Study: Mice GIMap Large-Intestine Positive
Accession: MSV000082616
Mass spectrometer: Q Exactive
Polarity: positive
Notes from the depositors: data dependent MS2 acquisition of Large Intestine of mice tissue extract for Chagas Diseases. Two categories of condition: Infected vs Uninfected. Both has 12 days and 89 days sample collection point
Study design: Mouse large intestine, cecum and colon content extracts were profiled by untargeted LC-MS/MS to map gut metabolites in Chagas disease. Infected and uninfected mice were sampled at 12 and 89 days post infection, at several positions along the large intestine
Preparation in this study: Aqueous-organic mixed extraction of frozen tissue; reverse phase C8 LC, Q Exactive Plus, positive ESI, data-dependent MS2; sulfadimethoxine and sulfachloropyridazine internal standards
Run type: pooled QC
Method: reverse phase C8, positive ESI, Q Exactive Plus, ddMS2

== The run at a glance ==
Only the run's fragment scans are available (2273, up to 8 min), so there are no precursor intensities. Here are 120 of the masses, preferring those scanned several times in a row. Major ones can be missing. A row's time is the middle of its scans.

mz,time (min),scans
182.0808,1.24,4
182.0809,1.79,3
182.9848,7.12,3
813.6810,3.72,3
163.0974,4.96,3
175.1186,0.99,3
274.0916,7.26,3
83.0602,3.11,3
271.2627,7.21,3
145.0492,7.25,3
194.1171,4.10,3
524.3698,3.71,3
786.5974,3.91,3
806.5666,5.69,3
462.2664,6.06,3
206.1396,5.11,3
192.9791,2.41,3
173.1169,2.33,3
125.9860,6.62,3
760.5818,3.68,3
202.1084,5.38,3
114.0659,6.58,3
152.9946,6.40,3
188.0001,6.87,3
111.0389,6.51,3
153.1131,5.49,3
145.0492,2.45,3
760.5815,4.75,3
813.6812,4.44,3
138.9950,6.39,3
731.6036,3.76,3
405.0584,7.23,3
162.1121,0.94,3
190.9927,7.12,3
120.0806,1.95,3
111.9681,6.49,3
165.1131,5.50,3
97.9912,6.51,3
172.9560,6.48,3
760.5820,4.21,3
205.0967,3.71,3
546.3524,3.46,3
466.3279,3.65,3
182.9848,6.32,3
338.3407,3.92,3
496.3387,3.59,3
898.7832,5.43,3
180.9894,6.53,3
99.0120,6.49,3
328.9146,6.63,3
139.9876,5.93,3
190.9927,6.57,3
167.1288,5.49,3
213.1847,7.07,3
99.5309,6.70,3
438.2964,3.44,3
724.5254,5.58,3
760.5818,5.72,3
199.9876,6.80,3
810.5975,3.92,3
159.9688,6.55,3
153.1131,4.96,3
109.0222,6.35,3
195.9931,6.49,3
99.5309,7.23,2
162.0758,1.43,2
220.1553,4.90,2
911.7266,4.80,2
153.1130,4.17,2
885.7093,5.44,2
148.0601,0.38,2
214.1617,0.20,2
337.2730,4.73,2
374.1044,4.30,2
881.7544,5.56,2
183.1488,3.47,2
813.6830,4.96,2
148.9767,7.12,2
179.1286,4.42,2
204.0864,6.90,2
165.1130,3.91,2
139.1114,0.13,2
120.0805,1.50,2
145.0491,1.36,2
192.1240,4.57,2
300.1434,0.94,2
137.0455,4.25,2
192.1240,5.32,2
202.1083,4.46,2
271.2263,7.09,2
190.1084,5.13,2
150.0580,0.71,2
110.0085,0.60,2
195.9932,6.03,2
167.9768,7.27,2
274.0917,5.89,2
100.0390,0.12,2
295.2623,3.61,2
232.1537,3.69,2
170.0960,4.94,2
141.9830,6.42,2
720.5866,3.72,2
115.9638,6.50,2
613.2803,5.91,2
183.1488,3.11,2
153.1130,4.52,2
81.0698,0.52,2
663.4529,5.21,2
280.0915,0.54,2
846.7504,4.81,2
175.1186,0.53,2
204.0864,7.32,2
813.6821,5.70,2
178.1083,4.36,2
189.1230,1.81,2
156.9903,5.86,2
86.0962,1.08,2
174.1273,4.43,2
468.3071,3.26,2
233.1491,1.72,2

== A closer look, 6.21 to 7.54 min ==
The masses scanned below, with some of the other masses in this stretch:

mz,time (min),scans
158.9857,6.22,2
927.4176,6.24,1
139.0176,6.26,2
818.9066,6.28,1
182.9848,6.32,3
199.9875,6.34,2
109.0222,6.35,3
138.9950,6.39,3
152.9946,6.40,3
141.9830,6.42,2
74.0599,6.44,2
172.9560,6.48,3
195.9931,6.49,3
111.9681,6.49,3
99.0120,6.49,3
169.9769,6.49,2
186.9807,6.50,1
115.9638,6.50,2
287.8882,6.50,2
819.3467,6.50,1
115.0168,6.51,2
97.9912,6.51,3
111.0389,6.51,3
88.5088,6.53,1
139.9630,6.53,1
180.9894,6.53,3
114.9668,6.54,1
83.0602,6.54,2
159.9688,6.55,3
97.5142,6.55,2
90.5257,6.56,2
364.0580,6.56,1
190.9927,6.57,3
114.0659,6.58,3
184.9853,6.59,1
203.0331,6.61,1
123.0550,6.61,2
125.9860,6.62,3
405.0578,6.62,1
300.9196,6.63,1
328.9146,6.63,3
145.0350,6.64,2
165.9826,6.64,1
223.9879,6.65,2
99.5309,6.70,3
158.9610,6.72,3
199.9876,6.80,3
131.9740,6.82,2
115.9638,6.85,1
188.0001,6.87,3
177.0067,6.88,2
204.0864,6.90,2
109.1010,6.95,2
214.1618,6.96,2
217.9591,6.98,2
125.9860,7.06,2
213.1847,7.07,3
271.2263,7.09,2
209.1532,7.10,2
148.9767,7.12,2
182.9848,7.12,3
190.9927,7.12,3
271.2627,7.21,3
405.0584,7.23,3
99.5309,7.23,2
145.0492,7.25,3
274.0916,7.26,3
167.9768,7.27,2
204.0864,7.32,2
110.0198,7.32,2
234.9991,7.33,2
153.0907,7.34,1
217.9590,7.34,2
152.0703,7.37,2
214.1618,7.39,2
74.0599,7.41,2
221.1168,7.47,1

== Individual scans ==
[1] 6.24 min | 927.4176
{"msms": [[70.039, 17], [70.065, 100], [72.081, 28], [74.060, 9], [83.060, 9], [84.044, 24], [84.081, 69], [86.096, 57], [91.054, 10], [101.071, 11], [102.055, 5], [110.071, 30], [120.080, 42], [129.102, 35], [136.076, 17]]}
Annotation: By mass alone: 136.076 C8H10NO+, 129.102 C6H13N2O+, 120.080 C8H10N+, 110.071 C5H8N3+, 101.071 C4H9N2O+, 91.054 C7H7+, 86.096 C5H12N+, 84.081 C5H10N+, 84.044 C4H6NO+, 83.060 C4H7N2+, 74.060 C3H8NO+, 72.081 C4H10N+, 70.065 C4H8N+, 70.039 C2H4N3+. No confident formula. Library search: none.

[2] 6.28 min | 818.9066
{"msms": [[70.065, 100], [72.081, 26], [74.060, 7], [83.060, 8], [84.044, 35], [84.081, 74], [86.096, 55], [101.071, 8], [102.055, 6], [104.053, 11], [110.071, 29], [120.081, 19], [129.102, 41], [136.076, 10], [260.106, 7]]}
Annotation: By mass alone: 136.076 C8H10NO+, 129.102 C6H13N2O+, 120.081 C8H10N+, 110.071 C5H8N3+, 102.055 C4H8NO2+, 101.071 C4H9N2O+, 86.096 C5H12N+, 84.081 C5H10N+, 84.044 C4H6NO+, 83.060 C4H7N2+, 74.060 C3H8NO+, 72.081 C4H10N+, 70.065 C4H8N+. No confident formula. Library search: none.

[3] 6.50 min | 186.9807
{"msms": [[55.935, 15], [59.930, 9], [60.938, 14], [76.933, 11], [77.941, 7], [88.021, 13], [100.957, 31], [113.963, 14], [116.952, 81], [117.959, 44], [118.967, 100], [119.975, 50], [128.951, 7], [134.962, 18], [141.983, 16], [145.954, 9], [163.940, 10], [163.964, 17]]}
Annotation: Reads as inorganic or metal-containing ion. Estimated probability 0.80.

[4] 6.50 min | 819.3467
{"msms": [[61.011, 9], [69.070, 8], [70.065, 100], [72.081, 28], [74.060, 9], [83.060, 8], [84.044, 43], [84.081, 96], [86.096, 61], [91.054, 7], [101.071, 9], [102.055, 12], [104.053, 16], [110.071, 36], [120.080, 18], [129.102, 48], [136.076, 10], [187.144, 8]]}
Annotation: By mass alone: 136.076 C8H10NO+, 129.102 C6H13N2O+, 120.080 C8H10N+, 110.071 C5H8N3+, 102.055 C4H8NO2+, 101.071 C4H9N2O+, 91.054 C7H7+, 86.096 C5H12N+, 84.081 C5H10N+, 84.044 C4H6NO+, 83.060 C4H7N2+, 74.060 C3H8NO+, 72.081 C4H10N+, 70.065 C4H8N+, 69.070 C5H9+. No confident formula. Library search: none.

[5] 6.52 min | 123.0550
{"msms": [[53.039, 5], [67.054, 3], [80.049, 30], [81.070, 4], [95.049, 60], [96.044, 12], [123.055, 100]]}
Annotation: Composition C6H7N2O+; not identified further.

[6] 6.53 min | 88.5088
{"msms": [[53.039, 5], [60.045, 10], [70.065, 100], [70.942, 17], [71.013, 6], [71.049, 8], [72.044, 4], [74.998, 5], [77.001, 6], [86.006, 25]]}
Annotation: No confident formula. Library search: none.

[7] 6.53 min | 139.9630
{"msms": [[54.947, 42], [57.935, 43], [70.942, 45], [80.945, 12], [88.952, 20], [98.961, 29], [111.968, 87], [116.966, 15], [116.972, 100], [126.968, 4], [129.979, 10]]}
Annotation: Reads as inorganic or metal-containing ion. Estimated probability 0.80.

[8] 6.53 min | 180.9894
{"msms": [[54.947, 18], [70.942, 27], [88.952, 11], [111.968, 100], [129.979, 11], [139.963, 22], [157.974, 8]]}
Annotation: Reads as inorganic or metal-containing ion. Estimated probability 0.80.

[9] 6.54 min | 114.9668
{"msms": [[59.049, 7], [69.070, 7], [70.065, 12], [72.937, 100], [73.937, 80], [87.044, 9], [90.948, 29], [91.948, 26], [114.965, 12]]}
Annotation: No confident formula. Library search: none.

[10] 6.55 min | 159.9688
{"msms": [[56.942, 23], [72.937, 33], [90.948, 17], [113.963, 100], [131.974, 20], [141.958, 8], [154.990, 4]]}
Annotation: Reads as inorganic or metal-containing ion. Estimated probability 0.80.

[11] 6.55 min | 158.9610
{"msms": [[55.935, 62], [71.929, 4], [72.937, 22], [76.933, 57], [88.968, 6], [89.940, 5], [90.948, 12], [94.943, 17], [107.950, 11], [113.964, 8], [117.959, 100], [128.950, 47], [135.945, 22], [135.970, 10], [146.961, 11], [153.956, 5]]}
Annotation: Reads as inorganic or metal-containing ion. Estimated probability 0.80.

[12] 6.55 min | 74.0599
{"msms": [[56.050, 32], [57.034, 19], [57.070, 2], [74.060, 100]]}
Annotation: [M+H]+ of C3H7NO; best candidate, uncertain: Aminoacetone, CC(=O)CN. Estimated probability 0.52.
Fragment ions: 56.050 C3H6N+; 57.034 C3H5O+; 74.060 C3H8NO+ (precursor)
Ranked candidates for C3H7NO [M+H]+: Aminoacetone, CC(=O)CN 0.52; other 0.48

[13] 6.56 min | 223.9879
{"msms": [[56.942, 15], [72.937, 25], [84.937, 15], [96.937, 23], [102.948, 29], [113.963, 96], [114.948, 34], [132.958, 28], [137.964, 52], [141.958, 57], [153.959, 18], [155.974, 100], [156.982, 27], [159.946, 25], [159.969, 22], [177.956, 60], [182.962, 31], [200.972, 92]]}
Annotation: Reads as inorganic or metal-containing ion. Estimated probability 0.80.

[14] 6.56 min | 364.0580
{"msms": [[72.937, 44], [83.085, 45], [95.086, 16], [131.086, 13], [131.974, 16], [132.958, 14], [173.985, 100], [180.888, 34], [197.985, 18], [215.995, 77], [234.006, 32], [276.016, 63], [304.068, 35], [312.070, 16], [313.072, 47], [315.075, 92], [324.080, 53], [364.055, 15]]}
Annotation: Probably not a sample metabolite as such: iron adduct ion, FeC14H18N3O5+. Estimated probability 0.53.

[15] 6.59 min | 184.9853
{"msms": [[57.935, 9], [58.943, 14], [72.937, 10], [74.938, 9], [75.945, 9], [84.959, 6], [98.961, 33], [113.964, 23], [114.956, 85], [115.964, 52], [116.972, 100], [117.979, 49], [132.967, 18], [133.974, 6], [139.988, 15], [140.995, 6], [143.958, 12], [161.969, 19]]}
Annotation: Reads as inorganic or metal-containing ion. Estimated probability 0.80.

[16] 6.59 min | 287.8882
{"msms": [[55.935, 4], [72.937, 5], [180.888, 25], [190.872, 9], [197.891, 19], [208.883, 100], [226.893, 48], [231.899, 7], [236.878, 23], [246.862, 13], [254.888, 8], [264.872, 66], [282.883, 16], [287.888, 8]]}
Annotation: Reads as inorganic or metal-containing ion. Estimated probability 0.80.

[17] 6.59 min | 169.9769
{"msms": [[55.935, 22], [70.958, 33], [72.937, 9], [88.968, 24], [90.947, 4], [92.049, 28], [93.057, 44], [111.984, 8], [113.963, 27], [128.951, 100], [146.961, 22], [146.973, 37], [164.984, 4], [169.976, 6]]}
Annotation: Reads as inorganic or metal-containing ion. Estimated probability 0.80.

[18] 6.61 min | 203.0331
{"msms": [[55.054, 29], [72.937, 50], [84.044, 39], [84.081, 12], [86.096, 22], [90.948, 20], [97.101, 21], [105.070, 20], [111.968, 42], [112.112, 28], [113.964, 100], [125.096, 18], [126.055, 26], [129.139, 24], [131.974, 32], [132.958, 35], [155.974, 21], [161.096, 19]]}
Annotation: Probably not a sample metabolite as such: iron adduct ion, FeC3H14N3O2Na+. A better scan would help confirm this. Estimated probability 0.79.

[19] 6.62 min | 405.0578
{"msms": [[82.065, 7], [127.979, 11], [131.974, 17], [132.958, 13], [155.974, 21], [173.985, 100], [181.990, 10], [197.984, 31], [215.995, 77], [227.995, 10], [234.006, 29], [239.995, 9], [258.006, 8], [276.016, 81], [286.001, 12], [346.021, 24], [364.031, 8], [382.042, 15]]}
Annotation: Mass differences fit C5H7NO3 to 276.016. By mass alone: 82.065 C5H8N+. No confident formula. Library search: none.

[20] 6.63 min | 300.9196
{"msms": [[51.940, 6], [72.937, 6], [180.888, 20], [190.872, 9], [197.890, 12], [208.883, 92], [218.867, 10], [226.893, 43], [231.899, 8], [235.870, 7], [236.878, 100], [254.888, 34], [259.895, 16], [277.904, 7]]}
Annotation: Reads as inorganic or metal-containing ion. Estimated probability 0.80.

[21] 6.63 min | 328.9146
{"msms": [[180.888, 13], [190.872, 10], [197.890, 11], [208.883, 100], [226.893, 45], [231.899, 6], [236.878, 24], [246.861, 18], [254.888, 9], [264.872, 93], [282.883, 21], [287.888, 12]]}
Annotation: Reads as inorganic or metal-containing ion. Estimated probability 0.80.

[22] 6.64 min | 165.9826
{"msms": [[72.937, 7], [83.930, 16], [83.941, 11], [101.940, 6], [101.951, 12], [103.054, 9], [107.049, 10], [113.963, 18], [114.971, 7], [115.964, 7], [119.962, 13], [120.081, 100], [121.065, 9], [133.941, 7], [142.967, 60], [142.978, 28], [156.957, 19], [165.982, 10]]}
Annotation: Probably not a sample metabolite as such: chromium adduct ion, CrC4H6N2O2+. Estimated probability 0.56.

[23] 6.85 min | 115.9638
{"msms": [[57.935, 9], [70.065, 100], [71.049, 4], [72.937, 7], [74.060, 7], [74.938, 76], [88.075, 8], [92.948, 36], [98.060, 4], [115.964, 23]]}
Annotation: Probably not a sample metabolite as such: nickel adduct ion, NiC2H4NO+. Estimated probability 0.82.

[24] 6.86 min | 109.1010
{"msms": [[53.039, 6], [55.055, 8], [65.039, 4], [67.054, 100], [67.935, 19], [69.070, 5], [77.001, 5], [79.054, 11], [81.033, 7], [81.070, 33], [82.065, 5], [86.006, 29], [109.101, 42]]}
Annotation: Ion formula probably C8H13+. Possibly formed in the source. Estimated probability 0.63.
Fragment ions: 53.039 C4H5+; 55.055 C4H7+; 65.039 C5H5+; 67.054 C5H7+; 69.070 C5H9+; 79.054 C6H7+; 81.070 C6H9+; 109.101 C8H13+ (precursor)

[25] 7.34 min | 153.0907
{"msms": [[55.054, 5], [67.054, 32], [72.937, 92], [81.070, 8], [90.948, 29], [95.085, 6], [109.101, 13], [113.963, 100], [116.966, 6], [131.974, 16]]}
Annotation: Ion formula probably C9H13O2+. Much of the strong signal is not assigned to this ion.

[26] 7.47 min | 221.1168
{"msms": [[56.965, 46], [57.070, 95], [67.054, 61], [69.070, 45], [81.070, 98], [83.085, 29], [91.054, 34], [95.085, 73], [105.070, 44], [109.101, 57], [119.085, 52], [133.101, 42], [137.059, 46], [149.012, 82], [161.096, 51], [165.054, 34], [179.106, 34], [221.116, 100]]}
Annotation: Composition C13H17O3+; not identified further. Estimated probability 0.98.
Fragment ions: 57.070 C4H9+; 67.054 C5H7+; 69.070 C5H9+; 81.070 C6H9+; 83.085 C6H11+; 91.054 C7H7+; 95.085 C7H11+; 105.070 C8H9+; 109.101 C8H13+; 119.085 C9H11+; 133.101 C10H13+; 137.059 C8H9O2+; 161.096 C11H13O+; 165.054 C9H9O3+; 179.106 C11H15O2+; 221.116 C13H17O3+ (precursor)

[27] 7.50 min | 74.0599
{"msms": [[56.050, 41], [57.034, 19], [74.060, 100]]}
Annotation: [M+H]+ of C3H7NO; best candidate, uncertain: Aminoacetone, CC(=O)CN. Estimated probability 0.52.
Fragment ions: 56.050 C3H6N+; 57.034 C3H5O+; 74.060 C3H8NO+ (precursor)
Ranked candidates for C3H7NO [M+H]+: Aminoacetone, CC(=O)CN 0.52; other 0.48

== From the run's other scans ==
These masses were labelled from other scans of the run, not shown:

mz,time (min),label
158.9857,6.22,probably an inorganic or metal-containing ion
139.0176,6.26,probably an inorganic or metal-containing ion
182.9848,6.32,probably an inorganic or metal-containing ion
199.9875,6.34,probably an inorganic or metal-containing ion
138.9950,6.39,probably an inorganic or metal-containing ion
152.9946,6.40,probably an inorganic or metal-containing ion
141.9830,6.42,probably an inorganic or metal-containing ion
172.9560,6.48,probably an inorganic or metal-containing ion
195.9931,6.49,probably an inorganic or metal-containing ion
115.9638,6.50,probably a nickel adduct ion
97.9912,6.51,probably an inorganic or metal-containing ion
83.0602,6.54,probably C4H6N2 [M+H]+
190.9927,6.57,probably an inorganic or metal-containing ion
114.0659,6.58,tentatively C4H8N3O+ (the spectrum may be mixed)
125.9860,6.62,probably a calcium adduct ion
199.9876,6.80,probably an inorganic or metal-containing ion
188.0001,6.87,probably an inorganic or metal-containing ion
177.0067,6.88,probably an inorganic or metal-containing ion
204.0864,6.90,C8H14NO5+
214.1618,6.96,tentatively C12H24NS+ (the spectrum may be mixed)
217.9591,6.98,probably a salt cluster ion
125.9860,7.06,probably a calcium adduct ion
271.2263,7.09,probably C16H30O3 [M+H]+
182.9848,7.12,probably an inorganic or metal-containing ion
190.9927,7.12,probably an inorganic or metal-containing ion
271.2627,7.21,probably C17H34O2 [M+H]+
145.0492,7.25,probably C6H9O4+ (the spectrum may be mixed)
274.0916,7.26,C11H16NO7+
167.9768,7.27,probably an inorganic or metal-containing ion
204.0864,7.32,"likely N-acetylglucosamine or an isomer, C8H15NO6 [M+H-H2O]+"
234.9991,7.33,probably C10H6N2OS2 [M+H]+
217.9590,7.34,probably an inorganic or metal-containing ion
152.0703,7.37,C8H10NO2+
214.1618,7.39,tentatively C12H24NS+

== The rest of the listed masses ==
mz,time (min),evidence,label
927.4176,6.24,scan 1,unlabelled
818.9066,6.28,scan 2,unlabelled
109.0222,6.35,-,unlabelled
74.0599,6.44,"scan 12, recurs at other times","tentatively Aminoacetone, C3H7NO [M+H]+ (perhaps background, or a peak's tail)"
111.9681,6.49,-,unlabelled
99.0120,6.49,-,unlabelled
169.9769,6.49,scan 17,probably an inorganic or metal-containing ion
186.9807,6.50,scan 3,probably an inorganic or metal-containing ion
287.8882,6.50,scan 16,probably an inorganic or metal-containing ion
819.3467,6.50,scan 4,unlabelled
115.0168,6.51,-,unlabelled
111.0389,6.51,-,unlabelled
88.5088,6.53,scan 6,unlabelled
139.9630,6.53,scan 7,probably an inorganic or metal-containing ion
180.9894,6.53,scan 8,probably an inorganic or metal-containing ion
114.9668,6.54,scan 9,unlabelled
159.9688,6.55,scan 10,probably an inorganic or metal-containing ion
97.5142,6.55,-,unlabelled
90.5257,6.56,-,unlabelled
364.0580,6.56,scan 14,probably an iron adduct ion
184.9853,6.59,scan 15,probably an inorganic or metal-containing ion
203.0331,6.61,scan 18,probably an iron adduct ion
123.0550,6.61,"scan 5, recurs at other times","probably C6H7N2O+ (perhaps background, or a peak's tail)"
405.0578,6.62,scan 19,unlabelled
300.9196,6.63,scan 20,probably an inorganic or metal-containing ion
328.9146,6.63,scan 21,probably an inorganic or metal-containing ion
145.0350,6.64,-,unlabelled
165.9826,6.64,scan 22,probably a chromium adduct ion
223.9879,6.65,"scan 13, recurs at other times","probably an inorganic or metal-containing ion (perhaps background, or a peak's tail)"
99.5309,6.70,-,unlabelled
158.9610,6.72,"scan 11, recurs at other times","probably an inorganic or metal-containing ion (perhaps background, or a peak's tail)"
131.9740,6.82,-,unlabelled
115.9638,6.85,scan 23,probably a nickel adduct ion
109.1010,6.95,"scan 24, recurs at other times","tentatively C8H13+ (perhaps background, or a peak's tail)"
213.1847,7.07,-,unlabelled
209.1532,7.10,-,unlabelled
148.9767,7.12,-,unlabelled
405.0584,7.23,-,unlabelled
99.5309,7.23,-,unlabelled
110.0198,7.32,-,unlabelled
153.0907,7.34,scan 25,tentatively C9H13O2+ (the spectrum may be mixed)
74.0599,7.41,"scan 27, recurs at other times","tentatively Aminoacetone, C3H7NO [M+H]+ (perhaps background, or a peak's tail)"
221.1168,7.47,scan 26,C13H17O3+